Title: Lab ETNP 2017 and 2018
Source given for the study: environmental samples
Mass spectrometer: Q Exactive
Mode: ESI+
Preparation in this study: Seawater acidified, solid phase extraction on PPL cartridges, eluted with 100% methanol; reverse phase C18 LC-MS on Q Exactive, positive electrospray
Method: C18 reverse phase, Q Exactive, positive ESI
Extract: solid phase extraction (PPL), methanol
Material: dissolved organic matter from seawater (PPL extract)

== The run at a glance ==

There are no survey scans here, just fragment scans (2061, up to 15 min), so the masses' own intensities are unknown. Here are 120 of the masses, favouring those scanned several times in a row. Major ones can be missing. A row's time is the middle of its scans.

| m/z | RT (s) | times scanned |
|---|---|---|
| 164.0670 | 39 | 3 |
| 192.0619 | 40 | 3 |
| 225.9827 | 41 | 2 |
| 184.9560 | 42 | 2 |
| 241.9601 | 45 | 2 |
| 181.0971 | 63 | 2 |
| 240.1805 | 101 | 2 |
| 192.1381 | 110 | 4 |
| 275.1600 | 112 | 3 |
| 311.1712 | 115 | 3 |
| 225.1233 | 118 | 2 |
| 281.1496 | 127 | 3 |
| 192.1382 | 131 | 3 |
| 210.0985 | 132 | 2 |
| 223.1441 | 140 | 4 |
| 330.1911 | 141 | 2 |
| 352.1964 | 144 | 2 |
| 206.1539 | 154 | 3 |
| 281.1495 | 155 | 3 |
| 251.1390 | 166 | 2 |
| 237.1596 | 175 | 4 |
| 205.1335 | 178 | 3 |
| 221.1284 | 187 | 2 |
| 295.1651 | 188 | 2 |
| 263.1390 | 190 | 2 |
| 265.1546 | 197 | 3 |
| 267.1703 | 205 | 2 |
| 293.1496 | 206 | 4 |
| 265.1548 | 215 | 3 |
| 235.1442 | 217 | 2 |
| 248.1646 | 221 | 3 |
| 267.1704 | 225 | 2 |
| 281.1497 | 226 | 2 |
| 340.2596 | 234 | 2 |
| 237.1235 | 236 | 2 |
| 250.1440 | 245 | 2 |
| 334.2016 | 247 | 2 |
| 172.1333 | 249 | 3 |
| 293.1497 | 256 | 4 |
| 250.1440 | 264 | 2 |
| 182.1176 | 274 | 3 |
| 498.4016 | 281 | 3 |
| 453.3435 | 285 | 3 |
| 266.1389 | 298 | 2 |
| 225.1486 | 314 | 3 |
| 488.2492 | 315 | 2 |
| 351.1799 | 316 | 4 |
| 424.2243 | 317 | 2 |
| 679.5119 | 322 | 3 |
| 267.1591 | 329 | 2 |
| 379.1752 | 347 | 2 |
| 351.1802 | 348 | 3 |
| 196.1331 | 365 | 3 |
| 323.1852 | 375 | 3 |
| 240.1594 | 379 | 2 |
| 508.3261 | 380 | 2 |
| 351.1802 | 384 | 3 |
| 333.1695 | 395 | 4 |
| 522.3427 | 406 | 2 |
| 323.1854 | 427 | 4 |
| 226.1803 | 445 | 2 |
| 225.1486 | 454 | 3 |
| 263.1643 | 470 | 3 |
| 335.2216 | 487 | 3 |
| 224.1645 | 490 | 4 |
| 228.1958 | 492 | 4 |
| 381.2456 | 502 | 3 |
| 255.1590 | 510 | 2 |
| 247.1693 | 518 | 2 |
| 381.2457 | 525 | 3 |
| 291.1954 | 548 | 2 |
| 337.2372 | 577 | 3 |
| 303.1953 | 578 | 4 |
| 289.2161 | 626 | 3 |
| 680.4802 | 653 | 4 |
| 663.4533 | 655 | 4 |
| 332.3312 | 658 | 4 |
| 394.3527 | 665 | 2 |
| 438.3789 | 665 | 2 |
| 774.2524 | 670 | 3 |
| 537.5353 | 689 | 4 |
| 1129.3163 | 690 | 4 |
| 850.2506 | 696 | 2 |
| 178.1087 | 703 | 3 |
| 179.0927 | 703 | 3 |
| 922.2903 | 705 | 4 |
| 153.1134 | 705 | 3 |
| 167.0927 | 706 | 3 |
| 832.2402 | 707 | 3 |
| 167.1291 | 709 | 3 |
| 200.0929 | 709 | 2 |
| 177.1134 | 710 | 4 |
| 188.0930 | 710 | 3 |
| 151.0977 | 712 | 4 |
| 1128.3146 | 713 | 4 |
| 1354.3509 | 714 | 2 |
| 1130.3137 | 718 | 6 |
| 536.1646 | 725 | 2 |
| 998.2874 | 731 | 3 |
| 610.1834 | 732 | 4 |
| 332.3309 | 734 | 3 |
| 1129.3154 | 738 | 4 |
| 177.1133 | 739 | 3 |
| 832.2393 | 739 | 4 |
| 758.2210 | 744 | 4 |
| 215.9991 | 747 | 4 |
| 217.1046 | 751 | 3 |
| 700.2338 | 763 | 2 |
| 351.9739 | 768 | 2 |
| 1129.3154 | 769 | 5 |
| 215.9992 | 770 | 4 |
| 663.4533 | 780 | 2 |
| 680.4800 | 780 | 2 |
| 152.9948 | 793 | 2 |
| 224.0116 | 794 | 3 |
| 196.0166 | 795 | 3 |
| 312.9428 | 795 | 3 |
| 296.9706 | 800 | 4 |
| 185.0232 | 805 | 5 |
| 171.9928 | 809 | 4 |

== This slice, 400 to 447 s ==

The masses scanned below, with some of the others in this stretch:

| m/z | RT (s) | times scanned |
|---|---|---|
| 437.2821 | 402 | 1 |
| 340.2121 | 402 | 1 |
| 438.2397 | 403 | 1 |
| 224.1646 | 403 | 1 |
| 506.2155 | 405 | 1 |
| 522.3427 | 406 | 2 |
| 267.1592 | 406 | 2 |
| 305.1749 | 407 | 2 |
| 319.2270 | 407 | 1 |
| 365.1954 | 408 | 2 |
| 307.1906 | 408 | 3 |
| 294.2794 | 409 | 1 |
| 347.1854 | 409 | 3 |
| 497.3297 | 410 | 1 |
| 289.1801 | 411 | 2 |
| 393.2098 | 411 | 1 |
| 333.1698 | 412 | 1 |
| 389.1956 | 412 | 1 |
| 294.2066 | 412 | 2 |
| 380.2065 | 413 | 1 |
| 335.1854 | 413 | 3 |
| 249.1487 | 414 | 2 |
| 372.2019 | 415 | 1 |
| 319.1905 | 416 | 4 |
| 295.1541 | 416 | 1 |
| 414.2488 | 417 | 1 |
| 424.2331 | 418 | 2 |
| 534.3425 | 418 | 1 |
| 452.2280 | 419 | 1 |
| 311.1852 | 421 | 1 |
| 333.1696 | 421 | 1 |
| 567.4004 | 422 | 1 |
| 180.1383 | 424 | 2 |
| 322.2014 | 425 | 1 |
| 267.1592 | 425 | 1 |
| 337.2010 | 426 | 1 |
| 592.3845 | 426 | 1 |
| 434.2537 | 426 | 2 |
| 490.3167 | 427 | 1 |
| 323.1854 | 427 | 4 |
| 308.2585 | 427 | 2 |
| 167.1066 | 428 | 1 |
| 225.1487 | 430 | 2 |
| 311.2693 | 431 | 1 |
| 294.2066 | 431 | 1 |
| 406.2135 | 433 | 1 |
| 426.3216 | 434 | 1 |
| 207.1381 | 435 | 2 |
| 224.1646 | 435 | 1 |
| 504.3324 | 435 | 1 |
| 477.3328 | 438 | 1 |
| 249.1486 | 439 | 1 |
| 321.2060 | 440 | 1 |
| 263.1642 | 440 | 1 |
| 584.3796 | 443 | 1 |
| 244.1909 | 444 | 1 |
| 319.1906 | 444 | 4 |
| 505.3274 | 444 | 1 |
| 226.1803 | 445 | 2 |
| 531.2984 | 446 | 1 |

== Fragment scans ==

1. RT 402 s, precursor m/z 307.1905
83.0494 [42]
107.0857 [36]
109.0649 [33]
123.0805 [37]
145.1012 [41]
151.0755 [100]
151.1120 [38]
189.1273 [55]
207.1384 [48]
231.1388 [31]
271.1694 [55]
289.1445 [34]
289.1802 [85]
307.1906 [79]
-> Ion formula C18H27O4+; adduct and structure open.
Peak formulas, by exact mass: 83.0494 C5H7O+; 107.0857 C8H11+; 109.0649 C7H9O+ (C11H18O3 lost); 123.0805 C8H11O+ (C10H16O3 lost); 145.1012 C11H13+ (C7H14O4 lost); 151.0755 C9H11O2+ (C9H16O2 lost); 151.1120 C10H15O+ (C8H12O3 lost); 189.1273 C13H17O+ (C5H10O3 lost); 207.1384 C13H19O2+ (C5H8O2 lost); 231.1388 C15H19O2+ (C3H8O2 lost); 271.1694 C18H23O2+ (2 H2O lost); 289.1802 C18H25O3+ (H2O lost); 307.1906 C18H27O4+ precursor

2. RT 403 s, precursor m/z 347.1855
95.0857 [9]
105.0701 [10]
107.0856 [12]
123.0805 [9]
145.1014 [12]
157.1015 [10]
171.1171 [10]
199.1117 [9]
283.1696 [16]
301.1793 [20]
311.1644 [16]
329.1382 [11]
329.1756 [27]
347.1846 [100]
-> Ion formula C20H27O5+; adduct and structure open.
Peak formulas, by exact mass: 95.0857 C7H11+; 105.0701 C8H9+; 107.0856 C8H11+; 123.0805 C8H11O+; 145.1014 C11H13+; 157.1015 C12H13+ (C8H14O5 lost); 171.1171 C13H15+ (C7H12O5 lost); 199.1117 C14H15O+ (C6H12O4 lost); 283.1696 C19H23O2+ (CH2O2 + H2O lost); 301.1793 C19H25O3+ (CH2O2 lost); 311.1644 C20H23O3+ (2 H2O lost); 329.1756 C20H25O4+ (H2O lost); 347.1846 C20H27O5+ precursor

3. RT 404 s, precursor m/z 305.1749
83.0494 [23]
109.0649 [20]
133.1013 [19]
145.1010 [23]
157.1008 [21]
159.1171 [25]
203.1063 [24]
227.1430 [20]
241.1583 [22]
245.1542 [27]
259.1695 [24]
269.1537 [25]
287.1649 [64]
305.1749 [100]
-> Ion formula C18H25O4+; adduct and structure open.
Peak formulas, by exact mass: 83.0494 C5H7O+; 109.0649 C7H9O+ (C11H16O3 lost); 133.1013 C10H13+ (C8H12O4 lost); 145.1010 C11H13+ (C7H12O4 lost); 157.1008 C12H13+ (C6H12O4 lost); 159.1171 C12H15+ (C6H10O4 lost); 203.1063 C13H15O2+ (C5H10O2 lost); 227.1430 C16H19O+ (C2H6O3 lost); 241.1583 C17H21O+ (CH2O2 + H2O lost); 245.1542 C16H21O2+ (C2H4O2 lost); 259.1695 C17H23O2+ (CH2O2 lost); 269.1537 C18H21O2+ (2 H2O lost); 287.1649 C18H23O3+ (H2O lost); 305.1749 C18H25O4+ precursor

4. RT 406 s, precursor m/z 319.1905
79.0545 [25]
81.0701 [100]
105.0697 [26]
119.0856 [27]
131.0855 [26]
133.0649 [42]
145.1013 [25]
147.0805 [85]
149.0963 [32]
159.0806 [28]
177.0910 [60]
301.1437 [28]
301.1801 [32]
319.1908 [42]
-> Ion formula C19H27O4+; adduct and structure open.
Peak formulas, by exact mass: 79.0545 C6H7+; 81.0701 C6H9+; 105.0697 C8H9+; 119.0856 C9H11+; 131.0855 C10H11+ (C9H16O4 lost); 133.0649 C9H9O+ (C10H18O3 lost); 145.1013 C11H13+ (C8H14O4 lost); 147.0805 C10H11O+ (C9H16O3 lost); 149.0963 C10H13O+ (C9H14O3 lost); 159.0806 C11H11O+ (C8H16O3 lost); 177.0910 C11H13O2+ (C8H14O2 lost); 301.1801 C19H25O3+ (H2O lost); 319.1908 C19H27O4+ precursor

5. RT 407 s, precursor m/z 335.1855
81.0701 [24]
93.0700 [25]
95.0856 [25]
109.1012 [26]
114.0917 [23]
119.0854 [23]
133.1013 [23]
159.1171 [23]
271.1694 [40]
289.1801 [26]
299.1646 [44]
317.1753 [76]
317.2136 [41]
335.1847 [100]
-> Ion formula C19H27O5+; adduct and structure open.
Peak formulas, by exact mass: 81.0701 C6H9+; 93.0700 C7H9+; 95.0856 C7H11+; 109.1012 C8H13+; 119.0854 C9H11+; 133.1013 C10H13+; 159.1171 C12H15+ (C7H12O5 lost); 271.1694 C18H23O2+ (CH2O2 + H2O lost); 289.1801 C18H25O3+ (CH2O2 lost); 299.1646 C19H23O3+ (2 H2O lost); 317.1753 C19H25O4+ (H2O lost); 335.1847 C19H27O5+ precursor

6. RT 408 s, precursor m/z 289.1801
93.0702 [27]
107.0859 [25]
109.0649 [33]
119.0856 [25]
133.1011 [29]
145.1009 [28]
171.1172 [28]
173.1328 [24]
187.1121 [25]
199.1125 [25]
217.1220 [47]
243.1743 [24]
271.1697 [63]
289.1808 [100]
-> Ion formula C18H25O3+; adduct and structure open.
Peak formulas, by exact mass: 93.0702 C7H9+ (C11H16O3 lost); 107.0859 C8H11+ (C10H14O3 lost); 109.0649 C7H9O+ (C11H16O2 lost); 119.0856 C9H11+ (C9H14O3 lost); 133.1011 C10H13+ (C8H12O3 lost); 145.1009 C11H13+ (C7H12O3 lost); 171.1172 C13H15+ (C5H10O3 lost); 173.1328 C13H17+ (C5H8O3 lost); 187.1121 C13H15O+ (C5H10O2 lost); 199.1125 C14H15O+ (C4H10O2 lost); 217.1220 C14H17O2+ (C4H8O lost); 243.1743 C17H23O+ (CH2O2 lost); 271.1697 C18H23O2+ (H2O lost); 289.1808 C18H25O3+ precursor

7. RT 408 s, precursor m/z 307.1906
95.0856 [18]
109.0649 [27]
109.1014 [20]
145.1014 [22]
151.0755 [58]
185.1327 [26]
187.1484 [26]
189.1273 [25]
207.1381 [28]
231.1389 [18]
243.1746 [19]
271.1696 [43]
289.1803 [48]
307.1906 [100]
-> Ion formula C18H27O4+; adduct and structure open.
Peak formulas, by exact mass: 95.0856 C7H11+; 109.0649 C7H9O+ (C11H18O3 lost); 109.1014 C8H13+ (C10H14O4 lost); 145.1014 C11H13+ (C7H14O4 lost); 151.0755 C9H11O2+ (C9H16O2 lost); 185.1327 C14H17+ (C4H10O4 lost); 187.1484 C14H19+ (C4H8O4 lost); 189.1273 C13H17O+ (C5H10O3 lost); 207.1381 C13H19O2+ (C5H8O2 lost); 231.1389 C15H19O2+ (C3H8O2 lost); 243.1746 C17H23O+ (CH2O2 + H2O lost); 271.1696 C18H23O2+ (2 H2O lost); 289.1803 C18H25O3+ (H2O lost); 307.1906 C18H27O4+ precursor

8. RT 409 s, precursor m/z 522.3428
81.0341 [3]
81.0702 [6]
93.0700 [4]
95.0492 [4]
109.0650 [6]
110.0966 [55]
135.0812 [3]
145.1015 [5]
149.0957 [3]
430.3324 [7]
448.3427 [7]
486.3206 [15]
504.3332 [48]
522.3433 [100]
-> Ion formula C29H48NO7+; adduct and structure open.
Peak formulas, by exact mass: 81.0341 C5H5O+; 81.0702 C6H9+; 93.0700 C7H9+; 95.0492 C6H7O+; 109.0650 C7H9O+; 110.0966 C7H12N+; 135.0812 C9H11O+; 145.1015 C11H13+; 149.0957 C10H13O+; 430.3324 C27H44NO3+ (C2H4O4 lost); 448.3427 C27H46NO4+ (C2H2O3 lost); 486.3206 C29H44NO5+ (2 H2O lost); 504.3332 C29H46NO6+ (H2O lost); 522.3433 C29H48NO7+ precursor

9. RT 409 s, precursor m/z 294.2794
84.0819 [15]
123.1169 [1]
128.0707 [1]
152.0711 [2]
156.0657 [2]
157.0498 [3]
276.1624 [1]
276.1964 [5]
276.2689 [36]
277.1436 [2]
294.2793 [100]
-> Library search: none. No formula scored well. Mass differences fit H2O to 276.2689.

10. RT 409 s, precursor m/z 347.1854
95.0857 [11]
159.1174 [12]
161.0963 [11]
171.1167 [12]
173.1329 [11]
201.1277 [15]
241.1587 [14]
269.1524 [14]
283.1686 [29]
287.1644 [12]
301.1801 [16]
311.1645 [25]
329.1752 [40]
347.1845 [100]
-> Ion formula C20H27O5+; adduct and structure open.
Peak formulas, by exact mass: 95.0857 C7H11+; 159.1174 C12H15+ (C8H12O5 lost); 161.0963 C11H13O+ (C9H14O4 lost); 171.1167 C13H15+ (C7H12O5 lost); 173.1329 C13H17+ (C7H10O5 lost); 201.1277 C14H17O+ (C6H10O4 lost); 241.1587 C17H21O+ (C3H6O4 lost); 283.1686 C19H23O2+ (CH2O2 + H2O lost); 287.1644 C18H23O3+ (C2H4O2 lost); 301.1801 C19H25O3+ (CH2O2 lost); 311.1645 C20H23O3+ (2 H2O lost); 329.1752 C20H25O4+ (H2O lost); 347.1845 C20H27O5+ precursor

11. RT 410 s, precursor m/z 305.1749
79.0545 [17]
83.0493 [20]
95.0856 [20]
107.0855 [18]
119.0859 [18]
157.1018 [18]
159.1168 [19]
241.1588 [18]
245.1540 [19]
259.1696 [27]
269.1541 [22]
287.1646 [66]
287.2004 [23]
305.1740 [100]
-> Ion formula C18H25O4+; adduct and structure open.
Peak formulas, by exact mass: 79.0545 C6H7+; 83.0493 C5H7O+; 95.0856 C7H11+; 107.0855 C8H11+ (C10H14O4 lost); 119.0859 C9H11+ (C9H14O4 lost); 157.1018 C12H13+ (C6H12O4 lost); 159.1168 C12H15+ (C6H10O4 lost); 241.1588 C17H21O+ (CH2O2 + H2O lost); 245.1540 C16H21O2+ (C2H4O2 lost); 259.1696 C17H23O2+ (CH2O2 lost); 269.1541 C18H21O2+ (2 H2O lost); 287.1646 C18H23O3+ (H2O lost); 305.1740 C18H25O4+ precursor
Structure candidates for C18H24O4 [M+H]+, most likely first: C=C1CCC(C2CC(=O)OC2=O)C(=O)CCC2C1CC2(C)C 27%; CC1=CC(=O)C(C)(CCC(=O)O)C2C3CC4CC12CC4(C)O3 7%; not listed 66%

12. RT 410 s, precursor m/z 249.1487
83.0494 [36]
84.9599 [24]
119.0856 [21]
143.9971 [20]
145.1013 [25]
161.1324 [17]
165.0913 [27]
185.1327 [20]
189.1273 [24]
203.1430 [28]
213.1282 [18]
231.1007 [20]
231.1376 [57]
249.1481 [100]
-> Ion formula C15H21O3+; adduct and structure open. Class: Prenol lipids.
Peak formulas, by exact mass: 83.0494 C5H7O+ (C10H14O2 lost); 119.0856 C9H11+ (C6H10O3 lost); 145.1013 C11H13+ (C4H8O3 lost); 161.1324 C12H17+ (C3H4O3 lost); 165.0913 C10H13O2+ (C5H8O lost); 185.1327 C14H17+ (CH2O2 + H2O lost); 189.1273 C13H17O+ (C2H4O2 lost); 203.1430 C14H19O+ (CH2O2 lost); 213.1282 C15H17O+ (2 H2O lost); 231.1376 C15H19O2+ (H2O lost); 249.1481 C15H21O3+ precursor

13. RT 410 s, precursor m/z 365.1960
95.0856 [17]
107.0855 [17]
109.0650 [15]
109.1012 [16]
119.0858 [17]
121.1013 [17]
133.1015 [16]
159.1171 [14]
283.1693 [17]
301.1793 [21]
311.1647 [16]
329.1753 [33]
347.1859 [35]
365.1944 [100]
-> C20H29O6+; most likely C20H28O6 as [M+H]+. No structure assigned.
Peak formulas, by exact mass: 95.0856 C7H11+; 107.0855 C8H11+; 109.0650 C7H9O+; 109.1012 C8H13+; 119.0858 C9H11+; 121.1013 C9H13+; 133.1015 C10H13+; 159.1171 C12H15+; 283.1693 C19H23O2+; 301.1793 C19H25O3+ (CH2O2 + H2O lost); 311.1647 C20H23O3+ (3 H2O lost); 329.1753 C20H25O4+ (2 H2O lost); 347.1859 C20H27O5+ (H2O lost); 365.1944 C20H29O6+ precursor
Structure candidates for C20H28O6 [M+H]+, most likely first: Amarolide, CC1CC(O)C(=O)C2(C)C1CC1OC(=O)CC3C(C)C(=O)C(O)C2C13C 18%; CC12CCCC34COC(C)(CC(OC1=O)C23)C41CCC2(COC(O)C2)O1 4%; not listed 78%

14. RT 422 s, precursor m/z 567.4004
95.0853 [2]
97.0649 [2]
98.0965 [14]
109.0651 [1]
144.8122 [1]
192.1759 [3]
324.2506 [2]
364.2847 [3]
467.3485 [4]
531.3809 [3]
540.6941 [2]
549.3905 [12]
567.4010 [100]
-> Level 4: C31H54N2O7 | [M+H]+.
Peak formulas, by exact mass: 95.0853 C7H11+; 97.0649 C6H9O+; 98.0965 C6H12N+; 109.0651 C7H9O+; 364.2847 C22H38NO3+; 467.3485 C26H47N2O5+ (C5H8O2 lost); 531.3809 C31H51N2O5+ (2 H2O lost); 549.3905 C31H53N2O6+ (H2O lost); 567.4010 C31H55N2O7+ precursor

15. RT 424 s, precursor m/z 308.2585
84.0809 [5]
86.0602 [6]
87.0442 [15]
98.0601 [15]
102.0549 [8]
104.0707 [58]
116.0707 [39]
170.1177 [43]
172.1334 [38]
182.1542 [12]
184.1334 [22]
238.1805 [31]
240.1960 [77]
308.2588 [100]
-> Ion formula C19H34NO2+; adduct and structure open.
Peak formulas, by exact mass: 84.0809 C5H10N+; 86.0602 C4H8NO+; 87.0442 C4H7O2+; 98.0601 C5H8NO+; 102.0549 C4H8NO2+; 104.0707 C4H10NO2+; 116.0707 C5H10NO2+ (C14H24 lost); 170.1177 C9H16NO2+ (C10H18 lost); 172.1334 C9H18NO2+ (C10H16 lost); 182.1542 C11H20NO+ (C8H14O lost); 184.1334 C10H18NO2+ (C9H16 lost); 238.1805 C14H24NO2+ (C5H10 lost); 240.1960 C14H26NO2+ (C5H8 lost); 308.2588 C19H34NO2+ precursor

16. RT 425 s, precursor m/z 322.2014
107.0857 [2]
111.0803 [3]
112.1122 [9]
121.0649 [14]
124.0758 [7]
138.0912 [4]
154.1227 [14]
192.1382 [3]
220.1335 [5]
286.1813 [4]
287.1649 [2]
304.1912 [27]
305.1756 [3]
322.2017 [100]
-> Ion formula C18H28NO4+; adduct and structure open.
Peak formulas, by exact mass: 107.0857 C8H11+; 111.0803 C7H11O+; 112.1122 C7H14N+; 121.0649 C8H9O+; 124.0758 C7H10NO+ (C11H18O3 lost); 138.0912 C8H12NO+ (C10H16O3 lost); 154.1227 C9H16NO+ (C9H12O3 lost); 192.1382 C12H18NO+ (C6H10O3 lost); 220.1335 C13H18NO2+ (C5H10O2 lost); 287.1649 C18H23O3+ (H2O + NH3 lost); 304.1912 C18H26NO3+ (H2O lost); 305.1756 C18H25O4+ (NH3 lost); 322.2017 C18H28NO4+ precursor

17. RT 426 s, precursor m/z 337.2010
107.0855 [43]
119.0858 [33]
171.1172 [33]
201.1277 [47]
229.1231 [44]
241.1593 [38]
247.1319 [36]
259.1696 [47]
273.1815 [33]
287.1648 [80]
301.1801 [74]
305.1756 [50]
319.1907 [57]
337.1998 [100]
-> Ion formula C19H29O5+; adduct and structure open.
Peak formulas, by exact mass: 107.0855 C8H11+; 119.0858 C9H11+; 171.1172 C13H15+ (C6H14O5 lost); 201.1277 C14H17O+ (C5H12O4 lost); 241.1593 C17H21O+; 259.1696 C17H23O2+ (C2H6O3 lost); 287.1648 C18H23O3+; 301.1801 C19H25O3+ (2 H2O lost); 305.1756 C18H25O4+ (CH4O lost); 319.1907 C19H27O4+ (H2O lost); 337.1998 C19H29O5+ precursor

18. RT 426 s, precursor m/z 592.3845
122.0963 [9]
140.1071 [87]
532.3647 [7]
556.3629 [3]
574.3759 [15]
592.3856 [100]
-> Ion formula C33H54NO8+; adduct and structure open.
Peak formulas, by exact mass: 122.0963 C8H12N+; 140.1071 C8H14NO+; 532.3647 C31H50NO6+ (C2H4O2 lost); 592.3856 C33H54NO8+ precursor

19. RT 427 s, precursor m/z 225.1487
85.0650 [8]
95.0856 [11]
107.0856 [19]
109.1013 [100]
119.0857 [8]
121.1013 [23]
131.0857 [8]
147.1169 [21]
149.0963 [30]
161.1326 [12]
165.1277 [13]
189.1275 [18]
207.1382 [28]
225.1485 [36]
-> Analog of 7-methylidene-10-oxo-4-propan-2-ylundec-5-enoic acid (C=C(C=CC(CCC(=O)O)C(C)C)CCC(C)=O); mass difference -28.0313, -C2H4. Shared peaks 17, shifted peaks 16. Likely C13H20O3, observed as [M+H]+. The formula is firmer than the structure.
Peak formulas, by exact mass: 85.0650 C5H9O+ (C8H12O2 lost); 95.0856 C7H11+ (C6H10O3 lost); 107.0856 C8H11+ (C5H10O3 lost); 109.1013 C8H13+ (C5H8O3 lost); 119.0857 C9H11+ (C4H10O3 lost); 121.1013 C9H13+ (C4H8O3 lost); 131.0857 C10H11+; 147.1169 C11H15+ (C2H6O3 lost); 149.0963 C10H13O+ (C3H8O2 lost); 161.1326 C12H17+ (CH2O2 + H2O lost); 165.1277 C11H17O+ (C2H4O2 lost); 189.1275 C13H17O+ (2 H2O lost); 207.1382 C13H19O2+ (H2O lost); 225.1485 C13H21O3+ precursor

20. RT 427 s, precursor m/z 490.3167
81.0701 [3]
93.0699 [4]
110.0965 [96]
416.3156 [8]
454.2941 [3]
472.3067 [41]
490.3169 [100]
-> Ion formula C28H44NO6+; adduct and structure open.
Peak formulas, by exact mass: 93.0699 C7H9+; 110.0965 C7H12N+; 416.3156 C26H42NO3+ (C2H2O3 lost); 472.3067 C28H42NO5+ (H2O lost); 490.3169 C28H44NO6+ precursor

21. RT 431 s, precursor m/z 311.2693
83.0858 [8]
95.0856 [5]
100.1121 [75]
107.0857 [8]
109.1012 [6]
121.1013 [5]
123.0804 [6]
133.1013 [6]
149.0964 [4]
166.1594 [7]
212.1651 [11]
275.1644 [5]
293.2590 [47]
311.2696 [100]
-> Ion formula C18H35N2O2+; adduct and structure open.
Peak formulas, by exact mass: 83.0858 C6H11+; 95.0856 C7H11+; 100.1121 C6H14N+; 107.0857 C8H11+; 109.1012 C8H13+; 121.1013 C9H13+ (C9H22N2O2 lost); 123.0804 C8H11O+ (C10H24N2O lost); 133.1013 C10H13+; 149.0964 C10H13O+; 166.1594 C11H20N+ (C7H15NO2 lost); 212.1651 C12H22NO2+ (C6H13N lost); 293.2590 C18H33N2O+ (H2O lost); 311.2696 C18H35N2O2+ precursor

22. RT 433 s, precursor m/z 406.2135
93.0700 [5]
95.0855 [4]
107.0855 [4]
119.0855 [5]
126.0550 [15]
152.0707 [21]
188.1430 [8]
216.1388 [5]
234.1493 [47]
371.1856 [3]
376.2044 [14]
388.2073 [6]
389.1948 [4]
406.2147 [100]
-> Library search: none. No formula scored well. Small ions: 152.0707 C8H10NO2+, 126.0550 C6H8NO2+, 119.0855 C9H11+, 107.0855 C8H11+, 95.0855 C7H11+, 93.0700 C7H9+.

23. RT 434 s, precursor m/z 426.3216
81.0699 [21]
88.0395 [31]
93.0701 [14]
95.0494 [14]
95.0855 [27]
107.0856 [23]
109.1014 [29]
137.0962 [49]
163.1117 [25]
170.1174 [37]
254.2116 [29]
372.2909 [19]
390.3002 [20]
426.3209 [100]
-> Ion formula C24H44NO5+; adduct and structure open.
Peak formulas, by exact mass: 81.0699 C6H9+; 88.0395 C3H6NO2+; 93.0701 C7H9+; 95.0494 C6H7O+; 95.0855 C7H11+; 107.0856 C8H11+; 109.1014 C8H13+; 137.0962 C9H13O+; 163.1117 C11H15O+; 170.1174 C9H16NO2+; 254.2116 C15H28NO2+ (C9H16O3 lost); 372.2909 C24H38NO2+ (3 H2O lost); 390.3002 C24H40NO3+ (2 H2O lost); 426.3209 C24H44NO5+ precursor

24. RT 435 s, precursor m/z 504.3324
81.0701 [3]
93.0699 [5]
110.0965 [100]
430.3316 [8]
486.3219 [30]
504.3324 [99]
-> Ion formula C29H46NO6+; adduct and structure open.
Peak formulas, by exact mass: 93.0699 C7H9+; 110.0965 C7H12N+; 430.3316 C27H44NO3+ (C2H2O3 lost); 486.3219 C29H44NO5+ (H2O lost); 504.3324 C29H46NO6+ precursor

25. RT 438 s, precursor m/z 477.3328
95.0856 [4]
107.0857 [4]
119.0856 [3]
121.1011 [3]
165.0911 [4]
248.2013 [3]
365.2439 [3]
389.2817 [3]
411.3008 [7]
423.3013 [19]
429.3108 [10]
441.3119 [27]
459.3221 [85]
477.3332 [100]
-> Ion formula C27H45N2O5+; adduct and structure open.
Peak formulas, by exact mass: 95.0856 C7H11+; 107.0857 C8H11+; 165.0911 C10H13O2+; 248.2013 C16H26NO+; 411.3008 C26H39N2O2+; 423.3013 C27H39N2O2+ (3 H2O lost); 429.3108 C26H41N2O3+ (CH4O2 lost); 441.3119 C27H41N2O3+ (2 H2O lost); 459.3221 C27H43N2O4+ (H2O lost); 477.3332 C27H45N2O5+ precursor

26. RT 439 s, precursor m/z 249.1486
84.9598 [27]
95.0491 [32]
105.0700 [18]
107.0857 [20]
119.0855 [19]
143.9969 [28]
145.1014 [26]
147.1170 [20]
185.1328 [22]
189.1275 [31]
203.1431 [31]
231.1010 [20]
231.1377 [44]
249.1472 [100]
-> Ion formula C15H21O3+; adduct and structure open.
Peak formulas, by exact mass: 95.0491 C6H7O+ (C9H14O2 lost); 105.0700 C8H9+ (C7H12O3 lost); 107.0857 C8H11+ (C7H10O3 lost); 119.0855 C9H11+ (C6H10O3 lost); 145.1014 C11H13+ (C4H8O3 lost); 147.1170 C11H15+ (C4H6O3 lost); 185.1328 C14H17+ (CH2O2 + H2O lost); 189.1275 C13H17O+ (C2H4O2 lost); 203.1431 C14H19O+ (CH2O2 lost); 231.1377 C15H19O2+ (H2O lost); 249.1472 C15H21O3+ precursor

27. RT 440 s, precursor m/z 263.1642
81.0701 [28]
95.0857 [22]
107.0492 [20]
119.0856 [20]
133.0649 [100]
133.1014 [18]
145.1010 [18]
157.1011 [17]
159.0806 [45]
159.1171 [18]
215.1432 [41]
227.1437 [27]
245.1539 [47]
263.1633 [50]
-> Ion formula C16H23O3+; adduct and structure open.
Peak formulas, by exact mass: 81.0701 C6H9+ (C10H14O3 lost); 95.0857 C7H11+ (C9H12O3 lost); 107.0492 C7H7O+ (C9H16O2 lost); 119.0856 C9H11+ (C7H12O3 lost); 133.0649 C9H9O+ (C7H14O2 lost); 133.1014 C10H13+ (C6H10O3 lost); 145.1010 C11H13+ (C5H10O3 lost); 157.1011 C12H13+ (C4H10O3 lost); 159.0806 C11H11O+ (C5H12O2 lost); 159.1171 C12H15+ (C4H8O3 lost); 215.1432 C15H19O+ (CH4O2 lost); 227.1437 C16H19O+ (2 H2O lost); 245.1539 C16H21O2+ (H2O lost); 263.1633 C16H23O3+ precursor

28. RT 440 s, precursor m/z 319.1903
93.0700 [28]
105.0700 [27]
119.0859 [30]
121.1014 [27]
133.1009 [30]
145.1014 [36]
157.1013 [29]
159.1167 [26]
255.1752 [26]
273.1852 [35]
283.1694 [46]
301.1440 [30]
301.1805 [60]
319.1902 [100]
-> Level 3: related to the [M+H]+ ion of parthenolide, C=C1C(=O)OC2C1CCC(C)=CCCC1(C)OC21, with +C4H6O (+70.0419 Da). 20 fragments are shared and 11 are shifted. So [M+H]+ of C19H26O4. Treat the relationship as a lead only.
Peak formulas, by exact mass: 93.0700 C7H9+; 105.0700 C8H9+; 119.0859 C9H11+; 121.1014 C9H13+ (C10H14O4 lost); 133.1009 C10H13+ (C9H14O4 lost); 145.1014 C11H13+ (C8H14O4 lost); 157.1013 C12H13+ (C7H14O4 lost); 159.1167 C12H15+ (C7H12O4 lost); 255.1752 C18H23O+ (CH2O2 + H2O lost); 273.1852 C18H25O2+ (CH2O2 lost); 283.1694 C19H23O2+ (2 H2O lost); 301.1805 C19H25O3+ (H2O lost); 319.1902 C19H27O4+ precursor

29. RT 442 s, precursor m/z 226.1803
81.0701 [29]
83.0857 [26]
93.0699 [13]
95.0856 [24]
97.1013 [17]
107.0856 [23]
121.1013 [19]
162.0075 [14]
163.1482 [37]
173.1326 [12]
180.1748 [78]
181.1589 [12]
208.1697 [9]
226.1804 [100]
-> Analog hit: Brassylic acid | O=C(O)CCCCCCCCCCCC(=O)O | [M+H-H2O]+ | delta -0.9840 | +HN -O. (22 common, 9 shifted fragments) That gives C13H24NO2+. Reads as O replaced by NH (such as acid to amide). The formula is firmer than the structure.
Peak formulas, by exact mass: 81.0701 C6H9+ (C7H15NO2 lost); 83.0857 C6H11+ (C7H13NO2 lost); 93.0699 C7H9+ (C6H15NO2 lost); 95.0856 C7H11+ (C6H13NO2 lost); 97.1013 C7H13+ (C6H11NO2 lost); 107.0856 C8H11+ (C5H13NO2 lost); 121.1013 C9H13+ (C4H11NO2 lost); 163.1482 C12H19+ (CH5NO2 lost); 173.1326 C13H17+ (2 H2O + NH3 lost); 180.1748 C12H22N+ (CH2O2 lost); 181.1589 C12H21O+ (CH3NO lost); 208.1697 C13H22NO+ (H2O lost); 226.1804 C13H24NO2+ precursor

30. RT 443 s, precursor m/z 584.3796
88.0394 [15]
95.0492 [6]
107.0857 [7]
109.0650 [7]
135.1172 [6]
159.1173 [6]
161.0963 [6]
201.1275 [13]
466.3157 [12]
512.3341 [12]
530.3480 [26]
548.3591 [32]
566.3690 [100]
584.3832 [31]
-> C31H54NO9+; most likely C31H53NO9 as [M+H]+. No structure assigned.
Peak formulas, by exact mass: 88.0394 C3H6NO2+; 95.0492 C6H7O+; 107.0857 C8H11+; 109.0650 C7H9O+; 135.1172 C10H15+; 159.1173 C12H15+; 161.0963 C11H13O+; 201.1275 C14H17O+; 466.3157 C26H44NO6+ (C5H10O3 lost); 512.3341 C28H48O8+•; 530.3480 C31H48NO6+ (3 H2O lost); 548.3591 C31H50NO7+ (2 H2O lost); 566.3690 C31H52NO8+ (H2O lost); 584.3832 C31H54NO9+ precursor

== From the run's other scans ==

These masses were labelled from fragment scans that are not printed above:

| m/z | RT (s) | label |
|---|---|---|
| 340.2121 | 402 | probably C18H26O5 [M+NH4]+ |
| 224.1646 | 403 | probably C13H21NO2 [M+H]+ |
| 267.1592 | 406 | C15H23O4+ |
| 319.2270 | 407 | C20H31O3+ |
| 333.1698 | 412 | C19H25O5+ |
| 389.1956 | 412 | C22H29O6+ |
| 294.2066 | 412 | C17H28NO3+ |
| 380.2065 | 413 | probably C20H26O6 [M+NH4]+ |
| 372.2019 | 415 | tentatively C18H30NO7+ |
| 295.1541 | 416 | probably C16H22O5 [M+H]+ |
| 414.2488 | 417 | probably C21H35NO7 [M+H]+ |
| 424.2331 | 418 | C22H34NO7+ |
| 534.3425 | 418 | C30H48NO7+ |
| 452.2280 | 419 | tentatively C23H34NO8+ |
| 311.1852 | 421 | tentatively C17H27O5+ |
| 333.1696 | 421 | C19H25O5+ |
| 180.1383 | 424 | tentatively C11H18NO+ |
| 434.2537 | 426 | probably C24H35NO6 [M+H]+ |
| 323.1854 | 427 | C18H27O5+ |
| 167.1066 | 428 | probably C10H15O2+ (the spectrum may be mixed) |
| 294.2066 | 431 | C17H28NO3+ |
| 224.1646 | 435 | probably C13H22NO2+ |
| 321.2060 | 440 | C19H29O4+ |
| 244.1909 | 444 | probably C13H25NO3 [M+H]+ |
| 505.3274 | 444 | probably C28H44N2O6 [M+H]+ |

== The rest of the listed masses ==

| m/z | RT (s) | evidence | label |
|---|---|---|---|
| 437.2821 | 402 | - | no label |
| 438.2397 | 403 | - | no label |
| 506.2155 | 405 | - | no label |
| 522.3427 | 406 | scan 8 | C29H48NO7+ |
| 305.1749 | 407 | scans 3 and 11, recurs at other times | C18H25O4+ (perhaps background, or a peak's tail) |
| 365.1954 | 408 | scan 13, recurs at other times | probably C20H28O6 [M+H]+ (perhaps background, or a peak's tail) |
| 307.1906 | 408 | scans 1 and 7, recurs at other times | C18H27O4+ (perhaps background, or a peak's tail) |
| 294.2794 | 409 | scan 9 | no label |
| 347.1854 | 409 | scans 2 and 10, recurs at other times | C20H27O5+ (perhaps background, or a peak's tail) |
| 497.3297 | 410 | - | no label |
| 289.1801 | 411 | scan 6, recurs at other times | C18H25O3+ (perhaps background, or a peak's tail) |
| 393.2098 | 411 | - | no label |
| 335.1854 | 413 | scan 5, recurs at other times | C19H27O5+ (perhaps background, or a peak's tail) |
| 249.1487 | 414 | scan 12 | C15H21O3+ |
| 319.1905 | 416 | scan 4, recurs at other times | C19H27O4+ (perhaps background, or a peak's tail) |
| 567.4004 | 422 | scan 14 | probably C31H54N2O7 [M+H]+ |
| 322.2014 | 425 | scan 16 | C18H28NO4+ |
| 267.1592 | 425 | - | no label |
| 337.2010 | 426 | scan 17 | C19H29O5+ |
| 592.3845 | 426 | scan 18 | C33H54NO8+ |
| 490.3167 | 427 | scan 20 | C28H44NO6+ |
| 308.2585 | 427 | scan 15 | C19H34NO2+ |
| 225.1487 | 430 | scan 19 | probably C13H20O3 [M+H]+ |
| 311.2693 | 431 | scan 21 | C18H35N2O2+ |
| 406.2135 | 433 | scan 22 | no label |
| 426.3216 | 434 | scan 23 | C24H44NO5+ |
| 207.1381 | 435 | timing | probably [M+H-H2O]+ of the molecule that gives 225.1487 (C13H20O3) |
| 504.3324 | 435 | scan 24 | C29H46NO6+ |
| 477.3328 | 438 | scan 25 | C27H45N2O5+ |
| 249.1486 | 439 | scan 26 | C15H21O3+ |
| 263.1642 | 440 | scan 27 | C16H23O3+ |
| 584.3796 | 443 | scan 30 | probably C31H53NO9 [M+H]+ |
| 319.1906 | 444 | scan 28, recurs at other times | probably C19H26O4 [M+H]+ (perhaps background, or a peak's tail) |
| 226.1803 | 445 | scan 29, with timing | probably [M+H-H2O]+ of the molecule that gives 244.1909 (C13H25NO3) |
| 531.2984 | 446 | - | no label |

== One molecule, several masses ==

- At 430 s, 2 masses probably come from one molecule, C13H20O3: 225.1487 [M+H]+ and 207.1381 [M+H-H2O]+.
- At 444 s, 2 masses probably come from one molecule, C13H25NO3: 244.1909 [M+H]+ and 226.1803 [M+H-H2O]+.